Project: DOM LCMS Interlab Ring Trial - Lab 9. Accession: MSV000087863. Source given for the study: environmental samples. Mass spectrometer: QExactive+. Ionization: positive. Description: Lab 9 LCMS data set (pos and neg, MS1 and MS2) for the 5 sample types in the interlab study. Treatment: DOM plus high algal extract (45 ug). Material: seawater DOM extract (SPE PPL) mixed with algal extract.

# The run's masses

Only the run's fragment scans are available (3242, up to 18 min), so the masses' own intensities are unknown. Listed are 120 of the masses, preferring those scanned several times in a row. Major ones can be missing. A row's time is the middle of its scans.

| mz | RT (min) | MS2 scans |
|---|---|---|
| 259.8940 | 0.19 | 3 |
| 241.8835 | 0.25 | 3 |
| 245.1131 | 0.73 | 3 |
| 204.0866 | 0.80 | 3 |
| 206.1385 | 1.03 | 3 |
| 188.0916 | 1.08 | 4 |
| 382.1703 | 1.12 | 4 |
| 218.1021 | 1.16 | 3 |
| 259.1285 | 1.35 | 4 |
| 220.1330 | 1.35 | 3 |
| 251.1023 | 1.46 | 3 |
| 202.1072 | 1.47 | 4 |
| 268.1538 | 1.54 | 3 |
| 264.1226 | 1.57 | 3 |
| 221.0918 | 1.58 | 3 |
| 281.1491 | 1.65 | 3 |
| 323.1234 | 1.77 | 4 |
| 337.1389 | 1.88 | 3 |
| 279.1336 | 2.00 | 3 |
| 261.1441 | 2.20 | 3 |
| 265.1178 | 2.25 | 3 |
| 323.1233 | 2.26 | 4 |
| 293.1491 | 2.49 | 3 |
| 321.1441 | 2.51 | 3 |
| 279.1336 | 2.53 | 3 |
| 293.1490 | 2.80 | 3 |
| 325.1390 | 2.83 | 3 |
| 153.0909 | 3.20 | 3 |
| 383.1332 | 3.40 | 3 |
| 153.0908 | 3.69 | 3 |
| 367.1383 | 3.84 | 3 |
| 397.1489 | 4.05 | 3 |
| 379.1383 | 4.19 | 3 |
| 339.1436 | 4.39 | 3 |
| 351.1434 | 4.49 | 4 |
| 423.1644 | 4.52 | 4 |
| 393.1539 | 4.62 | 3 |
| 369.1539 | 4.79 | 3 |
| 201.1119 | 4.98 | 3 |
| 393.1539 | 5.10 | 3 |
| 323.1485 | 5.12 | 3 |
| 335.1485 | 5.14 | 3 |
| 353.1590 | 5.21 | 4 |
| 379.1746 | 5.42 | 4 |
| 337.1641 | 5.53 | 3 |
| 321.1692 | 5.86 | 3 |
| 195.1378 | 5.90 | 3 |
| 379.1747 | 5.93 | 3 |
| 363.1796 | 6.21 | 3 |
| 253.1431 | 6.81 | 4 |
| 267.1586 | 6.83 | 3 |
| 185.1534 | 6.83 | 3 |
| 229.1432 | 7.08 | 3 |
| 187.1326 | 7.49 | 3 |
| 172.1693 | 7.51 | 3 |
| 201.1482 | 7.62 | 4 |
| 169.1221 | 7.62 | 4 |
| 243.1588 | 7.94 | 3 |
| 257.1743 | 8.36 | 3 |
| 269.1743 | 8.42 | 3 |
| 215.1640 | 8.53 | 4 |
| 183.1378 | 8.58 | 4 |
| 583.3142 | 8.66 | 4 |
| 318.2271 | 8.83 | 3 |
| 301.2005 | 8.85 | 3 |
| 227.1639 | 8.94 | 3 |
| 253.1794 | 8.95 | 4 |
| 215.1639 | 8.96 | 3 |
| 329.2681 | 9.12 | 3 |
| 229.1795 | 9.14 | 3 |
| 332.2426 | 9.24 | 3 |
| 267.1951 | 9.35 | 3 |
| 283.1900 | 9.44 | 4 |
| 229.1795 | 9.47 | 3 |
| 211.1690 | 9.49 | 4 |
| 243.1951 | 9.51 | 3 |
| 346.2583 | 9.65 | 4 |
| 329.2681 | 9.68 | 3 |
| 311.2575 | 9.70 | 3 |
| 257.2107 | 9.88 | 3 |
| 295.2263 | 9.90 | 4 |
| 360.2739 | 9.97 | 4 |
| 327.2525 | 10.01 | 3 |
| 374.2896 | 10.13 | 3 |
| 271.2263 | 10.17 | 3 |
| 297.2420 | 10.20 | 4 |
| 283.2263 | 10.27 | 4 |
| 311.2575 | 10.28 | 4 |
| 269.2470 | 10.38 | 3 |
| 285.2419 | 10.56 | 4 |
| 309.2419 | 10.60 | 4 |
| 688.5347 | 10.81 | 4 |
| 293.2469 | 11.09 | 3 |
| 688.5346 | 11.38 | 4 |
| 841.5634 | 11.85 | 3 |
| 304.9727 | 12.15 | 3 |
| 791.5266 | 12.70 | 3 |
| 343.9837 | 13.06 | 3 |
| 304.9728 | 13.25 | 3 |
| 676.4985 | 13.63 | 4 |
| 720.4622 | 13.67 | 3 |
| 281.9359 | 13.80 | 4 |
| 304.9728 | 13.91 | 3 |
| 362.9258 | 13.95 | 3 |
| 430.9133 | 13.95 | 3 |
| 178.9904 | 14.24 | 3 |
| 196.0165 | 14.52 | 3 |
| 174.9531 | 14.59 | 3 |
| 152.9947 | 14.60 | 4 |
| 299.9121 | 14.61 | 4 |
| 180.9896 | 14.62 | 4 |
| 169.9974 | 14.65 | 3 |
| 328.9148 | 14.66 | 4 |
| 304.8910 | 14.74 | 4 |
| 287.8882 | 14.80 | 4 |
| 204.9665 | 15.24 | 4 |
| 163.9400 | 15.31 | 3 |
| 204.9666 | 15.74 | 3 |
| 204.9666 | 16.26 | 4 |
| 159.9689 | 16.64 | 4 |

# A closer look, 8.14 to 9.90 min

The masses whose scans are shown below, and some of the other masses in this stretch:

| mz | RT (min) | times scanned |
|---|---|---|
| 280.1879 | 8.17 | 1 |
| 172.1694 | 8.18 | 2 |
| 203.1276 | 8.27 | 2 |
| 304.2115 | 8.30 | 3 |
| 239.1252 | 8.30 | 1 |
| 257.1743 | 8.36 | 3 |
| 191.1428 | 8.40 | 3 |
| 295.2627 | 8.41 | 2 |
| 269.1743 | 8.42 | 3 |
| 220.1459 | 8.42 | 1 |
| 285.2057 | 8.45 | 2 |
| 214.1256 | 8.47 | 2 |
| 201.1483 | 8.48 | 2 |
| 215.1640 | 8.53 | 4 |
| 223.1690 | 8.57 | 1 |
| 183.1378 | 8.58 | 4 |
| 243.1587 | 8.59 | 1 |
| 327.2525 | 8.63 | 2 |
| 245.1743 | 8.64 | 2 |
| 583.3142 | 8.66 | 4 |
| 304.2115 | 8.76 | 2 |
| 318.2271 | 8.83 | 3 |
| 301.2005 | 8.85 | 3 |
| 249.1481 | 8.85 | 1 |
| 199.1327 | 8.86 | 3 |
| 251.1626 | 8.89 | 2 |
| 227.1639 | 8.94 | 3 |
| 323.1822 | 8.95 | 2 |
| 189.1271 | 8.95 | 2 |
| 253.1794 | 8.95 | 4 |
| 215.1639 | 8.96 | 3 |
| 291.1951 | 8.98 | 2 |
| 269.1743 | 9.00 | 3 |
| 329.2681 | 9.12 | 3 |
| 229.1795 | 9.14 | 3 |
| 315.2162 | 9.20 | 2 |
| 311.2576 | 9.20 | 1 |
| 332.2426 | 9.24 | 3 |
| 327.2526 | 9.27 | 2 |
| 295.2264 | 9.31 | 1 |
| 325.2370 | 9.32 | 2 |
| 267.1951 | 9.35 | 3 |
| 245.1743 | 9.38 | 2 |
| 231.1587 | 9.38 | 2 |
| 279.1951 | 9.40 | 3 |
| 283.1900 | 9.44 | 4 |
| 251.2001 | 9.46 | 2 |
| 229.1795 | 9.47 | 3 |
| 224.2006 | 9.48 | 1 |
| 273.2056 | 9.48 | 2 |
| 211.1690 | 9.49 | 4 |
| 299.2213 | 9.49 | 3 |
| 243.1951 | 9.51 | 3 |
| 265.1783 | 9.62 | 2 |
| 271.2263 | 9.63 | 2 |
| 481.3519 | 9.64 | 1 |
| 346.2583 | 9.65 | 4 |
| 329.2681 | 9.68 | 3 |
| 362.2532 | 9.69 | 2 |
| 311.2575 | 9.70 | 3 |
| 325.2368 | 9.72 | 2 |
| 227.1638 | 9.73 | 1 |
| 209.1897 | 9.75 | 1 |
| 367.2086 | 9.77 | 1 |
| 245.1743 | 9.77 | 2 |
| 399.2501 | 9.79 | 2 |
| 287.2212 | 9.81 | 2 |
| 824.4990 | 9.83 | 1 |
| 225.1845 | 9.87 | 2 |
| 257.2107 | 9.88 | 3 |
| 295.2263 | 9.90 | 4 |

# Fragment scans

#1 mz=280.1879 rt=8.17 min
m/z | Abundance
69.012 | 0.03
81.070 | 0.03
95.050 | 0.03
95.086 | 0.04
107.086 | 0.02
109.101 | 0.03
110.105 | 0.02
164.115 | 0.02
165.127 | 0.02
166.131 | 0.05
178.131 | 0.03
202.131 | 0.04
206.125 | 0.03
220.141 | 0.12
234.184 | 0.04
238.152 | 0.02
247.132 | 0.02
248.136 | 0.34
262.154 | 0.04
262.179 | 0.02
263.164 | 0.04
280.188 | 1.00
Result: Ion formula C14H27NNaO3+; adduct and structure open. This ion alone may not settle the call.

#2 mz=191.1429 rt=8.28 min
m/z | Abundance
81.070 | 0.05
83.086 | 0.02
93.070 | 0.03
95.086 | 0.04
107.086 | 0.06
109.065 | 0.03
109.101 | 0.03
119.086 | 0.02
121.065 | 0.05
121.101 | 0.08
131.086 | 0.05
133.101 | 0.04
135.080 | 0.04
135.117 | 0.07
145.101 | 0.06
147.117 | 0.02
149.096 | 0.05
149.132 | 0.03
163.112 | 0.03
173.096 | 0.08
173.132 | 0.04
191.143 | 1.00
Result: Ion formula C13H19O+; adduct and structure open.
Peak formulas, by exact mass: 191.143 precursor; 173.132 C13H17+ loss of H2O; 163.112 C11H15O+ loss of C2H4; 149.132 C11H17+ loss of C2H2O; 149.096 C10H13O+ loss of C3H6; 147.117 C11H15+ loss of C2H4O; 145.101 C11H13+ loss of C2H6O; 135.117 C10H15+ loss of C3H4O; 135.080 C9H11O+ loss of C4H8; 133.101 C10H13+ loss of C3H6O; 131.086 C10H11+ loss of C3H8O; 121.101 C9H13+ loss of C4H6O; 121.065 C8H9O+ loss of C5H10; 119.086 C9H11+ loss of C4H8O; 109.101 C8H13+ loss of C5H6O; 109.065 C7H9O+ loss of C6H10; 107.086 C8H11+ loss of C5H8O; 95.086 C7H11+ loss of C6H8O; 93.070 C7H9+ loss of C6H10O; 83.086 C6H11+; 81.070 C6H9+

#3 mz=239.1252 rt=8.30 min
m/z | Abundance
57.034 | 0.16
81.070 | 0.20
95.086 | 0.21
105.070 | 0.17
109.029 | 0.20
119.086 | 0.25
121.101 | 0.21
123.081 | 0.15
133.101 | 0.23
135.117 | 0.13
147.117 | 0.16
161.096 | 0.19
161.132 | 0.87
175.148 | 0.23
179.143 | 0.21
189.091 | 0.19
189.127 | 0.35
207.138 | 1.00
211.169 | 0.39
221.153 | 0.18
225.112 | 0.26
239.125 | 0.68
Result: Ion formula probably C11H20NaO4+.

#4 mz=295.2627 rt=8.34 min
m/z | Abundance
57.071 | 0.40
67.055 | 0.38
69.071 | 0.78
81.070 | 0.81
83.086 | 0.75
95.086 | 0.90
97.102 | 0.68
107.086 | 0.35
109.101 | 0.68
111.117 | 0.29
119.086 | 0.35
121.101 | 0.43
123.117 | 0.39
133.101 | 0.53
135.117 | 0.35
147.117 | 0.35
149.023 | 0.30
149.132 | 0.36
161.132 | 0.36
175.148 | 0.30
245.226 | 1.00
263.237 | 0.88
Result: Tentatively the lipid FA 18:1;O methyl ester (C19H36O3, [M+H-H2O]+).
Peak formulas, by exact mass: 263.237 C18H31O+ loss of CH4O; 245.226 C18H29+; 161.132 C12H17+; 149.132 C11H17+; 147.117 C11H15+; 135.117 C10H15+; 133.101 C10H13+; 123.117 C9H15+; 121.101 C9H13+; 119.086 C9H11+; 111.117 C8H15+; 109.101 C8H13+; 107.086 C8H11+; 97.102 C7H13+; 95.086 C7H11+; 83.086 C6H11+; 81.070 C6H9+; 69.071 C5H9+; 67.055 C5H7+; 57.071 C4H9+

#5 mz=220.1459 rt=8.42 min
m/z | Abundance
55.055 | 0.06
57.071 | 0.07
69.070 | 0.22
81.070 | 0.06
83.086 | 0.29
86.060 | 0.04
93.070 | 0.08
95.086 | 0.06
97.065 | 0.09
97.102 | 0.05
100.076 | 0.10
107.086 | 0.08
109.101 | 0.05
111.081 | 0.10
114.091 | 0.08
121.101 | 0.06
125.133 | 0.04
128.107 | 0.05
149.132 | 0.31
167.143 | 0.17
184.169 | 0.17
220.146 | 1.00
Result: Precursor loses HCl to 184.169. Small ions: 128.107 C7H14NO+, 125.133 C9H17+, 121.101 C9H13+, 114.091 C6H12NO+, 111.081 C7H11O+, 109.101 C8H13+, 107.086 C8H11+, 100.076 C5H10NO+, 97.102 C7H13+, 97.065 C6H9O+, 95.086 C7H11+, 93.070 C7H9+, 86.060 C4H8NO+, 83.086 C6H11+, 81.070 C6H9+, 69.070 C5H9+.

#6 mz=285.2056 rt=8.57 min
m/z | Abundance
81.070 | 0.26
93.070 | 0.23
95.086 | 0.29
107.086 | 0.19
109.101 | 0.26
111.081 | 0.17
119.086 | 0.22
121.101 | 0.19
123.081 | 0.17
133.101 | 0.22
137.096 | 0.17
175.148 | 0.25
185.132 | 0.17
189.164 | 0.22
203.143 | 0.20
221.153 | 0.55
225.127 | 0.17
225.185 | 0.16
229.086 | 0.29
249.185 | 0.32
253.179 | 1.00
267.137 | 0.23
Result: C16H29O4+; most likely C16H28O4 as [M+H]+. No structure assigned.
Peak formulas, by exact mass: 253.179 C15H25O3+ loss of CH4O; 249.185 C16H25O2+ loss of 2 H2O; 225.185 C14H25O2+ loss of C2H4O2; 221.153 C14H21O2+; 203.143 C14H19O+; 189.164 C14H21+; 185.132 C14H17+; 175.148 C13H19+; 137.096 C9H13O+; 133.101 C10H13+; 123.081 C8H11O+; 121.101 C9H13+; 119.086 C9H11+; 111.081 C7H11O+; 109.101 C8H13+; 107.086 C8H11+; 95.086 C7H11+; 93.070 C7H9+; 81.070 C6H9+

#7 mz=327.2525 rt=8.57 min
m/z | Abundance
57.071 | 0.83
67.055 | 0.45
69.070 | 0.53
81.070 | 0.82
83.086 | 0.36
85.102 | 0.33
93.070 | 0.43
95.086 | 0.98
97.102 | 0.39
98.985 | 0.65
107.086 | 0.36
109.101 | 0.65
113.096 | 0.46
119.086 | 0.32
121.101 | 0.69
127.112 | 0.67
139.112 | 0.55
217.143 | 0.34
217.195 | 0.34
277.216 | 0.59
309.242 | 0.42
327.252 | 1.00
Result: Tentatively the lipid MG 16:1;O (C19H36O5, [M+H-H2O]+).
Peak formulas, by exact mass: 327.252 precursor; 309.242 C19H33O3+ loss of H2O; 217.195 C16H25+; 217.143 C11H21O4+; 139.112 C9H15O+; 127.112 C8H15O+; 121.101 C9H13+; 119.086 C9H11+; 113.096 C7H13O+; 109.101 C8H13+; 107.086 C8H11+; 97.102 C7H13+; 95.086 C7H11+; 93.070 C7H9+; 85.102 C6H13+; 83.086 C6H11+; 81.070 C6H9+; 69.070 C5H9+; 67.055 C5H7+; 57.071 C4H9+

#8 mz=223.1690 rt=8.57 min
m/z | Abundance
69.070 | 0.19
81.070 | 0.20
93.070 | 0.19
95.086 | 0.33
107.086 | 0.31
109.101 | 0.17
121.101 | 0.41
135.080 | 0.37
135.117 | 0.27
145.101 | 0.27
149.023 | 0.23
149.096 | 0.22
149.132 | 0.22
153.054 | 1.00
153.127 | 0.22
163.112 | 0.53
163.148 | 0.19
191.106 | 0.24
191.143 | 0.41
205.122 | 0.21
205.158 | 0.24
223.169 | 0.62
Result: Ion formula C14H23O2+; adduct and structure open.
Peak formulas, by exact mass: 223.169 precursor; 205.158 C14H21O+ loss of H2O; 191.143 C13H19O+ loss of CH4O; 163.148 C12H19+ loss of C2H4O2; 163.112 C11H15O+ loss of C3H8O; 153.127 C10H17O+ loss of C4H6O; 149.132 C11H17+ loss of C3H6O2; 149.096 C10H13O+ loss of C4H10O; 145.101 C11H13+; 135.117 C10H15+ loss of C4H8O2; 135.080 C9H11O+ loss of C5H12O; 121.101 C9H13+; 109.101 C8H13+; 107.086 C8H11+; 95.086 C7H11+; 93.070 C7H9+; 81.070 C6H9+; 69.070 C5H9+

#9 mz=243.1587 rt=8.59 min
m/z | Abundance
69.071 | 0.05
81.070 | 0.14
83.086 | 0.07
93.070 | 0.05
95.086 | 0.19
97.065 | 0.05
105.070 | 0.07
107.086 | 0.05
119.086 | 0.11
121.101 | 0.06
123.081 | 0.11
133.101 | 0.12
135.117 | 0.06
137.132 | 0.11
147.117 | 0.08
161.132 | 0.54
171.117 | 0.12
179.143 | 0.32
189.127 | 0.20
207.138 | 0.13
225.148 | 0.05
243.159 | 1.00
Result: C13H23O4+; most likely C13H22O4 as [M+H]+. No structure assigned. Likely class: Fatty Acyls.
Peak formulas, by exact mass: 243.159 precursor; 225.148 C13H21O3+ loss of H2O; 207.138 C13H19O2+ loss of 2 H2O; 189.127 C13H17O+ loss of 3 H2O; 179.143 C12H19O+ loss of CH2O2 + H2O; 171.117 C13H15+; 161.132 C12H17+; 147.117 C11H15+; 137.132 C10H17+; 135.117 C10H15+; 133.101 C10H13+; 123.081 C8H11O+; 121.101 C9H13+; 119.086 C9H11+; 107.086 C8H11+; 105.070 C8H9+; 97.065 C6H9O+; 95.086 C7H11+; 93.070 C7H9+; 83.086 C6H11+; 81.070 C6H9+; 69.071 C5H9+

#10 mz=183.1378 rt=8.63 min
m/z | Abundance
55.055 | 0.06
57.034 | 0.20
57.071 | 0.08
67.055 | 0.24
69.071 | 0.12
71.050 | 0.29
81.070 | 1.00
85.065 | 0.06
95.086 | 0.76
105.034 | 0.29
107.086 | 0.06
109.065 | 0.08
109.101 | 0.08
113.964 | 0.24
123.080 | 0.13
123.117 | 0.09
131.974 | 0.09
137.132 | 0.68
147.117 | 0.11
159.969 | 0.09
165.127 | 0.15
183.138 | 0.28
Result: C11H19O2+; most likely C11H18O2 as [M+H]+. No structure assigned.
Peak formulas, by exact mass: 183.138 precursor; 165.127 C11H17O+ loss of H2O; 147.117 C11H15+ loss of 2 H2O; 137.132 C10H17+ loss of CH2O2; 123.117 C9H15+ loss of C2H4O2; 123.080 C8H11O+ loss of C3H8O; 109.101 C8H13+ loss of C3H6O2; 109.065 C7H9O+ loss of C4H10O; 107.086 C8H11+ loss of C3H8O2; 95.086 C7H11+ loss of C4H8O2; 85.065 C5H9O+ loss of C6H10O; 81.070 C6H9+; 71.050 C4H7O+; 69.071 C5H9+; 67.055 C5H7+; 57.071 C4H9+; 57.034 C3H5O+; 55.055 C4H7+

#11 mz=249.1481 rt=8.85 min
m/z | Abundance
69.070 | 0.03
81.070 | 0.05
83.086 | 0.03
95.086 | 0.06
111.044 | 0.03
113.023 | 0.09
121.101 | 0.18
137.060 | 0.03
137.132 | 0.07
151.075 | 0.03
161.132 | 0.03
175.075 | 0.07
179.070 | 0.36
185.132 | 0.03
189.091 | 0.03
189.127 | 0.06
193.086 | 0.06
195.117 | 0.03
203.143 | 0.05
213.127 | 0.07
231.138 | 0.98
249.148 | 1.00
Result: C15H21O3+; most likely C15H20O3 as [M+H]+. No structure assigned.
Peak formulas, by exact mass: 249.148 precursor; 231.138 C15H19O2+ loss of H2O; 213.127 C15H17O+ loss of 2 H2O; 203.143 C14H19O+ loss of CH2O2; 193.086 C11H13O3+ loss of C4H8; 189.127 C13H17O+ loss of C2H4O2; 179.070 C10H11O3+ loss of C5H10; 175.075 C11H11O2+ loss of C4H10O; 137.132 C10H17+; 121.101 C9H13+; 113.023 C5H5O3+; 95.086 C7H11+; 81.070 C6H9+

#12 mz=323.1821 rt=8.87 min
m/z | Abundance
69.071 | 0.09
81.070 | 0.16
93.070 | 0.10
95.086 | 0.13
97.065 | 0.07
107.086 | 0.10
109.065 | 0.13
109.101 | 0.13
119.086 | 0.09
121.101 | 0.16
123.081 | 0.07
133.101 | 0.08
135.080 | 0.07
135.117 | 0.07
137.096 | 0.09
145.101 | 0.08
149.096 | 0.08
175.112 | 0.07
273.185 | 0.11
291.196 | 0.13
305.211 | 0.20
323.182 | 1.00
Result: C16H28NaO5+; most likely C16H28O5 as [M+Na]+. No structure assigned. This ion alone may not settle the call.
Peak formulas, by exact mass: 323.182 precursor; 175.112 C12H15O+; 149.096 C10H13O+; 145.101 C11H13+; 137.096 C9H13O+; 135.117 C10H15+; 135.080 C9H11O+; 133.101 C10H13+; 123.081 C8H11O+; 121.101 C9H13+; 119.086 C9H11+; 109.101 C8H13+; 109.065 C7H9O+; 107.086 C8H11+; 97.065 C6H9O+; 95.086 C7H11+; 93.070 C7H9+; 81.070 C6H9+; 69.071 C5H9+

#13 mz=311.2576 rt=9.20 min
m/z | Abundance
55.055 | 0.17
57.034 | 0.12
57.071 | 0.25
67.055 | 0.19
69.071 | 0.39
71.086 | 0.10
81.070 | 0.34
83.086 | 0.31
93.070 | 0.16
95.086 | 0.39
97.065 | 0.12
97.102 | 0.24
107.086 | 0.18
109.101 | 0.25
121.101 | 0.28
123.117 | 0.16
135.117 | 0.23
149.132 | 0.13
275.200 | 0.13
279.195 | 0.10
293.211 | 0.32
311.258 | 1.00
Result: Tentatively the lipid MG 16:1 (C19H36O4, [M+H-H2O]+).
Peak formulas, by exact mass: 311.258 precursor; 149.132 C11H17+; 135.117 C10H15+; 123.117 C9H15+; 121.101 C9H13+; 109.101 C8H13+; 107.086 C8H11+; 97.102 C7H13+; 97.065 C6H9O+; 95.086 C7H11+; 93.070 C7H9+; 83.086 C6H11+; 81.070 C6H9+; 71.086 C5H11+; 69.071 C5H9+; 67.055 C5H7+; 57.071 C4H9+; 57.034 C3H5O+; 55.055 C4H7+

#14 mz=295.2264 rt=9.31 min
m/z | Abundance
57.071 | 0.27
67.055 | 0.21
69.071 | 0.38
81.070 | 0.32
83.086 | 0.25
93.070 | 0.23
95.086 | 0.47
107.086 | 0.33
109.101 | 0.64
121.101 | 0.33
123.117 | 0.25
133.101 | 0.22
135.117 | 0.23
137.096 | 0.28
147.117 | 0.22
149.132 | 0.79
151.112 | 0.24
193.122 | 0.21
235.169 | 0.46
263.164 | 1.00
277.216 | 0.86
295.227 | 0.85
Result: Ion formula C18H31O3+; adduct and structure open.
Peak formulas, by exact mass: 295.227 precursor; 277.216 C18H29O2+ loss of H2O; 235.169 C15H23O2+ loss of C3H8O; 193.122 C12H17O2+; 151.112 C10H15O+; 149.132 C11H17+; 147.117 C11H15+; 137.096 C9H13O+; 135.117 C10H15+; 133.101 C10H13+; 123.117 C9H15+; 121.101 C9H13+; 109.101 C8H13+; 107.086 C8H11+; 95.086 C7H11+; 93.070 C7H9+; 83.086 C6H11+; 81.070 C6H9+; 69.071 C5H9+; 67.055 C5H7+; 57.071 C4H9+

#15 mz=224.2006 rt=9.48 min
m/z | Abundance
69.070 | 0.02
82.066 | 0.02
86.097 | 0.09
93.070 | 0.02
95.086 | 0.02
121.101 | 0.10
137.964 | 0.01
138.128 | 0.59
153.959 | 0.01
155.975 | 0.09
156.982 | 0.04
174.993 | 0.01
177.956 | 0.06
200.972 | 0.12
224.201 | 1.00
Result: C14H26NO+; most likely C14H25NO as [M+H]+. No structure assigned.
Peak formulas, by exact mass: 224.201 precursor; 138.128 C9H16N+ loss of C5H10O; 121.101 C9H13+; 86.097 C5H12N+

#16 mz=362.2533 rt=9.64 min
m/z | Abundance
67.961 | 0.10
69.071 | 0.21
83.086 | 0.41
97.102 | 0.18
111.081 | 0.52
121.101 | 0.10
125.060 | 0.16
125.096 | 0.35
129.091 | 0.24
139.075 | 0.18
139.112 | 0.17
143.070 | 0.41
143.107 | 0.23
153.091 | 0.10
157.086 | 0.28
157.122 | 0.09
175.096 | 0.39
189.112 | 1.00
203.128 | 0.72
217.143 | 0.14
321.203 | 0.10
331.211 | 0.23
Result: C18H36NO6+; most likely C18H32O6 as [M+NH4]+. No structure assigned. Likely class: Fatty Acyls.
Peak formulas, by exact mass: 217.143 C11H21O4+; 203.128 C10H19O4+; 189.112 C9H17O4+; 175.096 C8H15O4+; 157.122 C9H17O2+; 157.086 C8H13O3+; 153.091 C9H13O2+; 143.107 C8H15O2+; 143.070 C7H11O3+; 139.112 C9H15O+; 139.075 C8H11O2+; 129.091 C7H13O2+; 125.096 C8H13O+; 125.060 C7H9O2+; 121.101 C9H13+; 111.081 C7H11O+; 97.102 C7H13+; 83.086 C6H11+; 69.071 C5H9+

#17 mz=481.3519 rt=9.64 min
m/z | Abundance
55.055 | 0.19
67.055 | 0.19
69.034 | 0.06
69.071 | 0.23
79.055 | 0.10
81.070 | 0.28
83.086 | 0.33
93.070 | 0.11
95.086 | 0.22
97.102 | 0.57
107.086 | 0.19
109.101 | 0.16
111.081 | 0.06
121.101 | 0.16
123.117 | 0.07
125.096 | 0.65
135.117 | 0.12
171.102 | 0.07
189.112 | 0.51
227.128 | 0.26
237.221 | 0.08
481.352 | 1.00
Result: Ion formula probably C28H49O6+.
Peak formulas, by exact mass: 481.352 precursor; 227.128 C12H19O4+; 189.112 C9H17O4+; 171.102 C9H15O3+; 135.117 C10H15+; 125.096 C8H13O+; 123.117 C9H15+; 121.101 C9H13+; 111.081 C7H11O+; 109.101 C8H13+; 107.086 C8H11+; 97.102 C7H13+; 95.086 C7H11+; 93.070 C7H9+; 83.086 C6H11+; 81.070 C6H9+; 79.055 C6H7+; 69.071 C5H9+; 69.034 C4H5O+; 67.055 C5H7+; 55.055 C4H7+

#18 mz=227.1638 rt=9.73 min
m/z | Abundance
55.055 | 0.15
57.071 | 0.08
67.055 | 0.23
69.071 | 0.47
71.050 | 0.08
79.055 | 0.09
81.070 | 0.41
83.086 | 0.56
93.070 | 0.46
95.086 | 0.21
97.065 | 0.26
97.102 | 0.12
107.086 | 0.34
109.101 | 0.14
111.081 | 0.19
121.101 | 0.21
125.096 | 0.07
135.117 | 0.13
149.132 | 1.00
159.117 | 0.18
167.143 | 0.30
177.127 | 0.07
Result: C13H23O3+; most likely C13H22O3 as [M+H]+. No structure assigned. Likely class: Fatty Acyls.
Peak formulas, by exact mass: 177.127 C12H17O+; 167.143 C11H19O+ loss of C2H4O2; 159.117 C12H15+; 149.132 C11H17+ loss of C2H6O3; 135.117 C10H15+ loss of C3H8O3; 125.096 C8H13O+; 121.101 C9H13+; 111.081 C7H11O+; 109.101 C8H13+; 107.086 C8H11+; 97.102 C7H13+; 97.065 C6H9O+; 95.086 C7H11+; 93.070 C7H9+; 83.086 C6H11+; 81.070 C6H9+; 79.055 C6H7+; 71.050 C4H7O+; 69.071 C5H9+; 67.055 C5H7+; 57.071 C4H9+; 55.055 C4H7+

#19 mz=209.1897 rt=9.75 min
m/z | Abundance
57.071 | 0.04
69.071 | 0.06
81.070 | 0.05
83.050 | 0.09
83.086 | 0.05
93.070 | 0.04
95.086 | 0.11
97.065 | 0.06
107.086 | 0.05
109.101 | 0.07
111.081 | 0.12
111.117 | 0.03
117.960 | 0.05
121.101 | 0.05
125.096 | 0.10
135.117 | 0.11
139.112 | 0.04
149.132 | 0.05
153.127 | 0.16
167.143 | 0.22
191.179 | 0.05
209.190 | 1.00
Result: Ion formula C14H25O+; adduct and structure open.
Peak formulas, by exact mass: 209.190 precursor; 191.179 C14H23+ loss of H2O; 167.143 C11H19O+ loss of C3H6; 153.127 C10H17O+ loss of C4H8; 149.132 C11H17+ loss of C3H8O; 139.112 C9H15O+ loss of C5H10; 135.117 C10H15+ loss of C4H10O; 125.096 C8H13O+ loss of C6H12; 121.101 C9H13+ loss of C5H12O; 111.117 C8H15+ loss of C6H10O; 111.081 C7H11O+ loss of C7H14; 109.101 C8H13+; 107.086 C8H11+; 97.065 C6H9O+; 95.086 C7H11+; 93.070 C7H9+; 83.086 C6H11+; 83.050 C5H7O+; 81.070 C6H9+; 69.071 C5H9+; 57.071 C4H9+

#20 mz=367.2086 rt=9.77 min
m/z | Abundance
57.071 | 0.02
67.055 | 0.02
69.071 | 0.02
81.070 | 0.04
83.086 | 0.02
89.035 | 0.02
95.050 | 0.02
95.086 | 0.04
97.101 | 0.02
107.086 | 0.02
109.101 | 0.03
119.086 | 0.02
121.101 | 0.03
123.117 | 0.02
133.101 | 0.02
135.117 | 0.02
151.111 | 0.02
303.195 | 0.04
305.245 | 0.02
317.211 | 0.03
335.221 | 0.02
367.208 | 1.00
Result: Comes out with scan 16, and together they fit one molecule, C18H32O6, as [M+NH4]+ there and [M+Na]+ here. That would make the ion C18H32NaO6+.
Peak formulas, by exact mass: 367.208 precursor; 151.111 C10H15O+; 135.117 C10H15+; 133.101 C10H13+; 123.117 C9H15+; 121.101 C9H13+; 119.086 C9H11+; 109.101 C8H13+; 107.086 C8H11+; 97.101 C7H13+; 95.086 C7H11+; 95.050 C6H7O+; 83.086 C6H11+; 81.070 C6H9+; 69.071 C5H9+; 67.055 C5H7+; 57.071 C4H9+

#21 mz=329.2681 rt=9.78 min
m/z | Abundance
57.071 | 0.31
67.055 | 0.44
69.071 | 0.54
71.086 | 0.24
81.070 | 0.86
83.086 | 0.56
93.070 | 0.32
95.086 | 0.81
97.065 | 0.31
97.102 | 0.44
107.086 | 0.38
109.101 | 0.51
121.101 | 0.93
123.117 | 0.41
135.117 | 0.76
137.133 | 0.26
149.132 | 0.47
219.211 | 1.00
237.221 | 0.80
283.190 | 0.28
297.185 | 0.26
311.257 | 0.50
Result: C19H37O4+; most likely C19H36O4 as [M+H]+. No structure assigned. Likely class: Glycerolipids.
Peak formulas, by exact mass: 237.221 C16H29O+ loss of C3H8O3; 219.211 C16H27+; 149.132 C11H17+; 137.133 C10H17+; 135.117 C10H15+; 123.117 C9H15+; 121.101 C9H13+; 109.101 C8H13+; 107.086 C8H11+; 97.102 C7H13+; 97.065 C6H9O+; 95.086 C7H11+; 93.070 C7H9+; 83.086 C6H11+; 81.070 C6H9+; 71.086 C5H11+; 69.071 C5H9+; 67.055 C5H7+; 57.071 C4H9+

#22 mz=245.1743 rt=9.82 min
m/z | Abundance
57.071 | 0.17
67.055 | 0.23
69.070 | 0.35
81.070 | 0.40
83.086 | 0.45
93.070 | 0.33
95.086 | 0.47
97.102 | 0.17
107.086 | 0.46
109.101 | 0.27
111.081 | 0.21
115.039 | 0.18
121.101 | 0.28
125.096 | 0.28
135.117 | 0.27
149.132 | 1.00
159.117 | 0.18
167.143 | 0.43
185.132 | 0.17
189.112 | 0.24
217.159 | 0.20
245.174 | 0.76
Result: Ion formula C13H25O4+; adduct and structure open.
Peak formulas, by exact mass: 245.174 precursor; 189.112 C9H17O4+ loss of C4H8; 167.143 C11H19O+ loss of C2H6O3; 159.117 C12H15+; 149.132 C11H17+; 135.117 C10H15+; 125.096 C8H13O+; 121.101 C9H13+; 115.039 C5H7O3+; 111.081 C7H11O+; 109.101 C8H13+; 107.086 C8H11+; 97.102 C7H13+; 95.086 C7H11+; 93.070 C7H9+; 83.086 C6H11+; 81.070 C6H9+; 69.070 C5H9+; 67.055 C5H7+; 57.071 C4H9+

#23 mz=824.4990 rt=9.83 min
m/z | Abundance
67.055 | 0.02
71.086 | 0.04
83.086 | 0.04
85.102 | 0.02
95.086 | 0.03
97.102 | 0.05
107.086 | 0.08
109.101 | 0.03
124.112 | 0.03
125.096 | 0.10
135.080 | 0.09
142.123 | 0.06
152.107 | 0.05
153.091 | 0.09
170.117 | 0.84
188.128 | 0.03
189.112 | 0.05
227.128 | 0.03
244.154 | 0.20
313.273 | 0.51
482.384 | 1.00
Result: C40H74NO16+; most likely C40H73NO16 as [M+H]+. No structure assigned.

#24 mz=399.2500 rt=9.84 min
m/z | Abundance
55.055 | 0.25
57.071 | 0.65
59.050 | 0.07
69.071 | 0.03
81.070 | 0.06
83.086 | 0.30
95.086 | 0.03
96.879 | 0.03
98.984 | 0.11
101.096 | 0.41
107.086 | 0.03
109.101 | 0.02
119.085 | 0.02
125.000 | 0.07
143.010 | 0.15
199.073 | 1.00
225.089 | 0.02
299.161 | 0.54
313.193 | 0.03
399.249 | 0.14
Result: Tri(butoxyethyl)phosphate, CCCCOCCOP(=O)(OCCOCCCC)OCCOCCCC; C18H39O7P, [M+H]+. No standard was run. Likely class: Organic phosphoric acids and derivatives.
Ranked candidates for C18H39O7P [M+H]+: Tri(butoxyethyl)phosphate, CCCCOCCOP(=O)(OCCOCCCC)OCCOCCCC: 0.97; something else: 0.03
Peak formulas, by exact mass: 399.249 precursor; 199.073 C6H16O5P+; 143.010 C2H8O5P+; 125.000 C2H6O4P+; 101.096 C6H13O+; 98.984 H4O4P+; 83.086 C6H11+; 81.070 C6H9+; 59.050 C3H7O+; 57.071 C4H9+; 55.055 C4H7+

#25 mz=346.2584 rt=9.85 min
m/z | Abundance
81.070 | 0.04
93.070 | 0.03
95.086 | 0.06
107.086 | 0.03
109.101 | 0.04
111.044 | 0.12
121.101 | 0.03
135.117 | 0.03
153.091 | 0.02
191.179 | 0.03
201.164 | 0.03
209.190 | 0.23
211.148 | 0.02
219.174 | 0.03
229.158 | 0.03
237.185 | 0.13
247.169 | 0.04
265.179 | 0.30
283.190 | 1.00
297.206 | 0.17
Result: C18H36NO5+; most likely C18H32O5 as [M+NH4]+. No structure assigned.

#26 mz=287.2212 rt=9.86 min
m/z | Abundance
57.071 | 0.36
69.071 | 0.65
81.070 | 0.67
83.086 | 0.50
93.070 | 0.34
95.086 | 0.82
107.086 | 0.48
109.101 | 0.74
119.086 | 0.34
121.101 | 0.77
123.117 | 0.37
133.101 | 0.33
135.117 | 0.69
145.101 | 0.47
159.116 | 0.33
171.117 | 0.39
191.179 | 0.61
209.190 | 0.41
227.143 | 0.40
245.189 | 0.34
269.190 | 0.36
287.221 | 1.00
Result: C16H31O4+; most likely C16H30O4 as [M+H]+. No structure assigned.
Peak formulas, by exact mass: 287.221 precursor; 209.190 C14H25O+ loss of C2H6O3; 191.179 C14H23+; 171.117 C13H15+; 145.101 C11H13+; 135.117 C10H15+; 133.101 C10H13+; 123.117 C9H15+; 121.101 C9H13+; 119.086 C9H11+; 109.101 C8H13+; 107.086 C8H11+; 95.086 C7H11+; 93.070 C7H9+; 83.086 C6H11+; 81.070 C6H9+; 69.071 C5H9+; 57.071 C4H9+

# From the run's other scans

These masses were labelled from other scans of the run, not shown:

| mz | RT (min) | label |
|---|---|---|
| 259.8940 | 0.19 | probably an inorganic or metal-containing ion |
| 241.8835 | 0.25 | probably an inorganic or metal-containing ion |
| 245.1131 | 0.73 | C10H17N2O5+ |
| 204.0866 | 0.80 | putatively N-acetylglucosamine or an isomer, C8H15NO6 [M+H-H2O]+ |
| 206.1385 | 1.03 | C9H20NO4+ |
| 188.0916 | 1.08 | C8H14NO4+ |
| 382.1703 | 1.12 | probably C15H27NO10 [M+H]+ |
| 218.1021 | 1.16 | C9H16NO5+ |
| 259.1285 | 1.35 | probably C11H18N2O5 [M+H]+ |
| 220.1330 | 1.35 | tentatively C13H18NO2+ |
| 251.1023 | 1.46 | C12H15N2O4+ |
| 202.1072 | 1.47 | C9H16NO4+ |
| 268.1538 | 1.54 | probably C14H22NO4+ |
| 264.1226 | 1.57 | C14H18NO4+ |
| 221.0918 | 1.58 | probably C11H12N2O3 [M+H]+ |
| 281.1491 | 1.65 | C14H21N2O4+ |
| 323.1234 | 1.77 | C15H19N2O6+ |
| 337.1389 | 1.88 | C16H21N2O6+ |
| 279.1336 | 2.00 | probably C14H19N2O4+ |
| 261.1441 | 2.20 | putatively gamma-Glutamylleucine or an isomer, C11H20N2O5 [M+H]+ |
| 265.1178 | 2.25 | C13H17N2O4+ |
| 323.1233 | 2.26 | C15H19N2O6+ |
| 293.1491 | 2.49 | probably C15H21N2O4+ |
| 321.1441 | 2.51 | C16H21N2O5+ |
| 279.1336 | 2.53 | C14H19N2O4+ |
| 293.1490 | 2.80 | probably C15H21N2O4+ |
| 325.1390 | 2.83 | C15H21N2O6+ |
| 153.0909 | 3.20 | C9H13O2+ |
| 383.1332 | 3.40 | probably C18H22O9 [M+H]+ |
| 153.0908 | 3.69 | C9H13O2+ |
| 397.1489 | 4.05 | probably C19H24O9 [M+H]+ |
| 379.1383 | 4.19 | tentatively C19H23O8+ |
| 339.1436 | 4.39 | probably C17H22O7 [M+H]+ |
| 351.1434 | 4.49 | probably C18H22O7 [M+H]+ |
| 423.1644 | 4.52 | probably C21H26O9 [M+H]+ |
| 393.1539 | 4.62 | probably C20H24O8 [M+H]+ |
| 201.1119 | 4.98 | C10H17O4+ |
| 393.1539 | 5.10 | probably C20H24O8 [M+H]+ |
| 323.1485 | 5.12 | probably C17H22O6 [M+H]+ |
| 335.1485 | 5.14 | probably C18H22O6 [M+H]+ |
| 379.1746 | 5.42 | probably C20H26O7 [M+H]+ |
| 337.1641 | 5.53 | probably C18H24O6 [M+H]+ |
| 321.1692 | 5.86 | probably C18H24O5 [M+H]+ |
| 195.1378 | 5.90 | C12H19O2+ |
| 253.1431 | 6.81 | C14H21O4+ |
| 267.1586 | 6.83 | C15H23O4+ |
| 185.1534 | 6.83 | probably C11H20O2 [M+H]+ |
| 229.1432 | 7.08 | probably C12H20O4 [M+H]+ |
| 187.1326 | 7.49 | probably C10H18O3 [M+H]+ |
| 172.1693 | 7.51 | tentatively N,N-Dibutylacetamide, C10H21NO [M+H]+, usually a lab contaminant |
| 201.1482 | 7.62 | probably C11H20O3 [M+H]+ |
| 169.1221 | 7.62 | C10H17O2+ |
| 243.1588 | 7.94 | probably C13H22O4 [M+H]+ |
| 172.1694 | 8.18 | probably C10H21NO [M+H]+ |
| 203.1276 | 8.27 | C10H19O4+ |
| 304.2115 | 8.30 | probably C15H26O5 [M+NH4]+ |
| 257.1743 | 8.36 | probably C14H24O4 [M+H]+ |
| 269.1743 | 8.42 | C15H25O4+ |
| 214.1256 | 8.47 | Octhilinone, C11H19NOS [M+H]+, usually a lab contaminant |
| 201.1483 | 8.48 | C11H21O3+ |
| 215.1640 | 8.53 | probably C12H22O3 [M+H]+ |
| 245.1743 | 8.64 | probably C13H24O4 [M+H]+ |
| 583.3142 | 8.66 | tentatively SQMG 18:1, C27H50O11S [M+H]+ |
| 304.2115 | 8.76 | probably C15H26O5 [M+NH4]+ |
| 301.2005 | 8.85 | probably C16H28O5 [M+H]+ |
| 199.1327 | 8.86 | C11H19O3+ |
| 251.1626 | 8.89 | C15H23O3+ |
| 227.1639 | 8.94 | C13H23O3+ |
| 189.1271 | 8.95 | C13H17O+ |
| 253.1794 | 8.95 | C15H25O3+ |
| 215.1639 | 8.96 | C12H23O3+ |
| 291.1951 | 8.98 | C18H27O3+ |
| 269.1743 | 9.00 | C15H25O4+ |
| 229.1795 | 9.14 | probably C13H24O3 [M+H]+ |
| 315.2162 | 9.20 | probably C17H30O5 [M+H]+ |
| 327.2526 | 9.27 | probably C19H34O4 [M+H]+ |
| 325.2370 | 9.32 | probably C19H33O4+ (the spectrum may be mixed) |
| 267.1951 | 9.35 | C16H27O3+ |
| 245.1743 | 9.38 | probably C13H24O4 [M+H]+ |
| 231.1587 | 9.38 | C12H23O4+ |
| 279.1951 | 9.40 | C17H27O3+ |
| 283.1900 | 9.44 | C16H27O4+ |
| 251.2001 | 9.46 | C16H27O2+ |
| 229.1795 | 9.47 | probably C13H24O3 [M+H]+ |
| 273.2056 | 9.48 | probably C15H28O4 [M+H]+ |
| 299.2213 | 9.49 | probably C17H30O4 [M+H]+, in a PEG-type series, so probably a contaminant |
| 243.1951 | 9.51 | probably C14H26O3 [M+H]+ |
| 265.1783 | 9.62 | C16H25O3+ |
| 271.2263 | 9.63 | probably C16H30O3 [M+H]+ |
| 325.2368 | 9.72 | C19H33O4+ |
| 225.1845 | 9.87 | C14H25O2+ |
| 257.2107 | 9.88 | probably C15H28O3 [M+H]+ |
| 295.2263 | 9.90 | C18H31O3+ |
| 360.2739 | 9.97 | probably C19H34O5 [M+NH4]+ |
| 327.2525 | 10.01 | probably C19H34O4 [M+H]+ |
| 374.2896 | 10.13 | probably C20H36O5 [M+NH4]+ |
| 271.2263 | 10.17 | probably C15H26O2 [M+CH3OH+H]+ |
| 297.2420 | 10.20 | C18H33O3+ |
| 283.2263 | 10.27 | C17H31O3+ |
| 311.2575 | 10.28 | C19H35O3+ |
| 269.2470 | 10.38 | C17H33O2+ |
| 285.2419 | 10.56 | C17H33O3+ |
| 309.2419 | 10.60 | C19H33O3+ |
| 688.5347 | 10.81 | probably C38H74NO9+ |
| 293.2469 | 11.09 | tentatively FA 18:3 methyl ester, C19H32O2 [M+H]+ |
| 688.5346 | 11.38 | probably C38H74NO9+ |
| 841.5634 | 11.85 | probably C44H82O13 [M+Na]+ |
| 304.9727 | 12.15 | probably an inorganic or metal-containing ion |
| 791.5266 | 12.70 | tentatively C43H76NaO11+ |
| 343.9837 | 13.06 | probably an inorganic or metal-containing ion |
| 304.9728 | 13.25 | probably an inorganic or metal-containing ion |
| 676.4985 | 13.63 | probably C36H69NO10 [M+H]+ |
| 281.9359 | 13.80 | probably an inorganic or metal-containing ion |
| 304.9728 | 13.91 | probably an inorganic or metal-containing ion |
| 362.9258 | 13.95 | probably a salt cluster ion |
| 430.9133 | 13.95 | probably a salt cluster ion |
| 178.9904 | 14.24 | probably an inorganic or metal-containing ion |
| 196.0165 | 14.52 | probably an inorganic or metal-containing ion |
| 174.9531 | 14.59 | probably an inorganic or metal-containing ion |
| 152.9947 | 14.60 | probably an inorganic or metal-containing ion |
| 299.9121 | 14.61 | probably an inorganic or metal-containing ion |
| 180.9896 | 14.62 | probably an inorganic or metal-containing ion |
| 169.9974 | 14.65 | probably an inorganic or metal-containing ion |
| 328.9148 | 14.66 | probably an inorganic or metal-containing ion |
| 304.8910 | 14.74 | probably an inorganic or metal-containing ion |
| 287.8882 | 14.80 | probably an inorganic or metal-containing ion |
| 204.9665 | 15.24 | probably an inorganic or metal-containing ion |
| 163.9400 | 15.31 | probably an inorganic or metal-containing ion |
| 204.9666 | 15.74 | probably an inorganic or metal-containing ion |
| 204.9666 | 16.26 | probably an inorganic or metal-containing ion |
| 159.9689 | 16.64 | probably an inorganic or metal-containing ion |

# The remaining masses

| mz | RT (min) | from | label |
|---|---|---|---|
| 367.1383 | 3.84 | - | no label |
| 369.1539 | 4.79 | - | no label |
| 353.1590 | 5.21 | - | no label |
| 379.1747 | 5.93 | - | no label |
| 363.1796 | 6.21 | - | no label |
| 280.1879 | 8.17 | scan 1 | probably C14H27NNaO3+ |
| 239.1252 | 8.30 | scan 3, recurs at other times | tentatively C11H20NaO4+ (perhaps background, or a peak's tail) |
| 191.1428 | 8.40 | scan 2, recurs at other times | C13H19O+ (perhaps background, or a peak's tail) |
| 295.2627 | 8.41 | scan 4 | tentatively FA 18:1;O methyl ester, C19H36O3 [M+H-H2O]+ |
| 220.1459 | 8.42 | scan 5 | no label |
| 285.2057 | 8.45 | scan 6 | probably C16H28O4 [M+H]+ |
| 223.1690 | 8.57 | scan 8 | C14H23O2+ |
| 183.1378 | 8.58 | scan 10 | probably C11H18O2 [M+H]+ |
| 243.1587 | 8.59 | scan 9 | probably C13H22O4 [M+H]+ |
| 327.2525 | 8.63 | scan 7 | tentatively MG 16:1;O, C19H36O5 [M+H-H2O]+ |
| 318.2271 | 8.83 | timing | probably [M+NH4]+ of the molecule that gives 301.2005 (C16H28O5) |
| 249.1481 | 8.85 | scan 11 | probably C15H20O3 [M+H]+ |
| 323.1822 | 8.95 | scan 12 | probably C16H28O5 [M+Na]+ |
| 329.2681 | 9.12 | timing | probably [M+H]+ of the molecule that gives 311.2576 (tentatively MG 16:1) |
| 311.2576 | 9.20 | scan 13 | tentatively MG 16:1, C19H36O4 [M+H-H2O]+ |
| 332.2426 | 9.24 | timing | probably [M+NH4]+ of the molecule that gives 315.2162 (C17H30O5) |
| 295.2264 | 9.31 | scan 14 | C18H31O3+ |
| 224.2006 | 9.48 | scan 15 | probably C14H25NO [M+H]+ |
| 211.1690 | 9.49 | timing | probably [M+H-H2O]+ of the molecule that gives 229.1795 (C13H24O3) |
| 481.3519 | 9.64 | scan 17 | tentatively C28H49O6+ |
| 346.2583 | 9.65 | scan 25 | probably C18H32O5 [M+NH4]+ |
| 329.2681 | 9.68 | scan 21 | probably C19H36O4 [M+H]+ |
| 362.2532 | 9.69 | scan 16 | probably C18H32O6 [M+NH4]+ |
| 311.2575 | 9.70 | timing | probably [M+H-H2O]+ of the molecule that gives 329.2681 (C19H36O4) |
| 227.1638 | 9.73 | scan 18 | probably C13H22O3 [M+H]+ |
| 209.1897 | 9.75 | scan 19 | C14H25O+ |
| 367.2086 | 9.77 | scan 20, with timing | probably [M+Na]+ of the molecule that gives 362.2532 (C18H32O6) |
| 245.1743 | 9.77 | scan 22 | C13H25O4+ |
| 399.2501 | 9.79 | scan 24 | Tri(butoxyethyl)phosphate, C18H39O7P [M+H]+, usually a lab contaminant |
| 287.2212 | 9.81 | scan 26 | probably C16H30O4 [M+H]+ |
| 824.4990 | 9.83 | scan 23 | probably C40H73NO16 [M+H]+ |
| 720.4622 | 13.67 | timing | probably [M+2Na-H]+ of the molecule that gives 676.4985 (C36H69NO10) |

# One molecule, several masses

- At 8.85 min, 2 masses probably come from one molecule, C16H28O5: 301.2005 [M+H]+ and 318.2271 [M+NH4]+.
- At 9.20 min, 2 masses probably come from one molecule, C17H30O5: 315.2162 [M+H]+ and 332.2426 [M+NH4]+.
- At 9.20 min, 2 masses probably come from one molecule, tentatively MG 16:1 (C19H36O4): 311.2576 [M+H-H2O]+ and 329.2681 [M+H]+.
- At 9.47 min, 2 masses probably come from one molecule, C13H24O3: 229.1795 [M+H]+ and 211.1690 [M+H-H2O]+.
- At 9.68 min, 2 masses probably come from one molecule, C19H36O4: 329.2681 [M+H]+ and 311.2575 [M+H-H2O]+.
- At 9.69 min, 2 masses probably come from one molecule, C18H32O6: 362.2532 [M+NH4]+ and 367.2086 [M+Na]+.
- At 13.63 min, 2 masses probably come from one molecule, C36H69NO10: 676.4985 [M+H]+ and 720.4622 [M+2Na-H]+.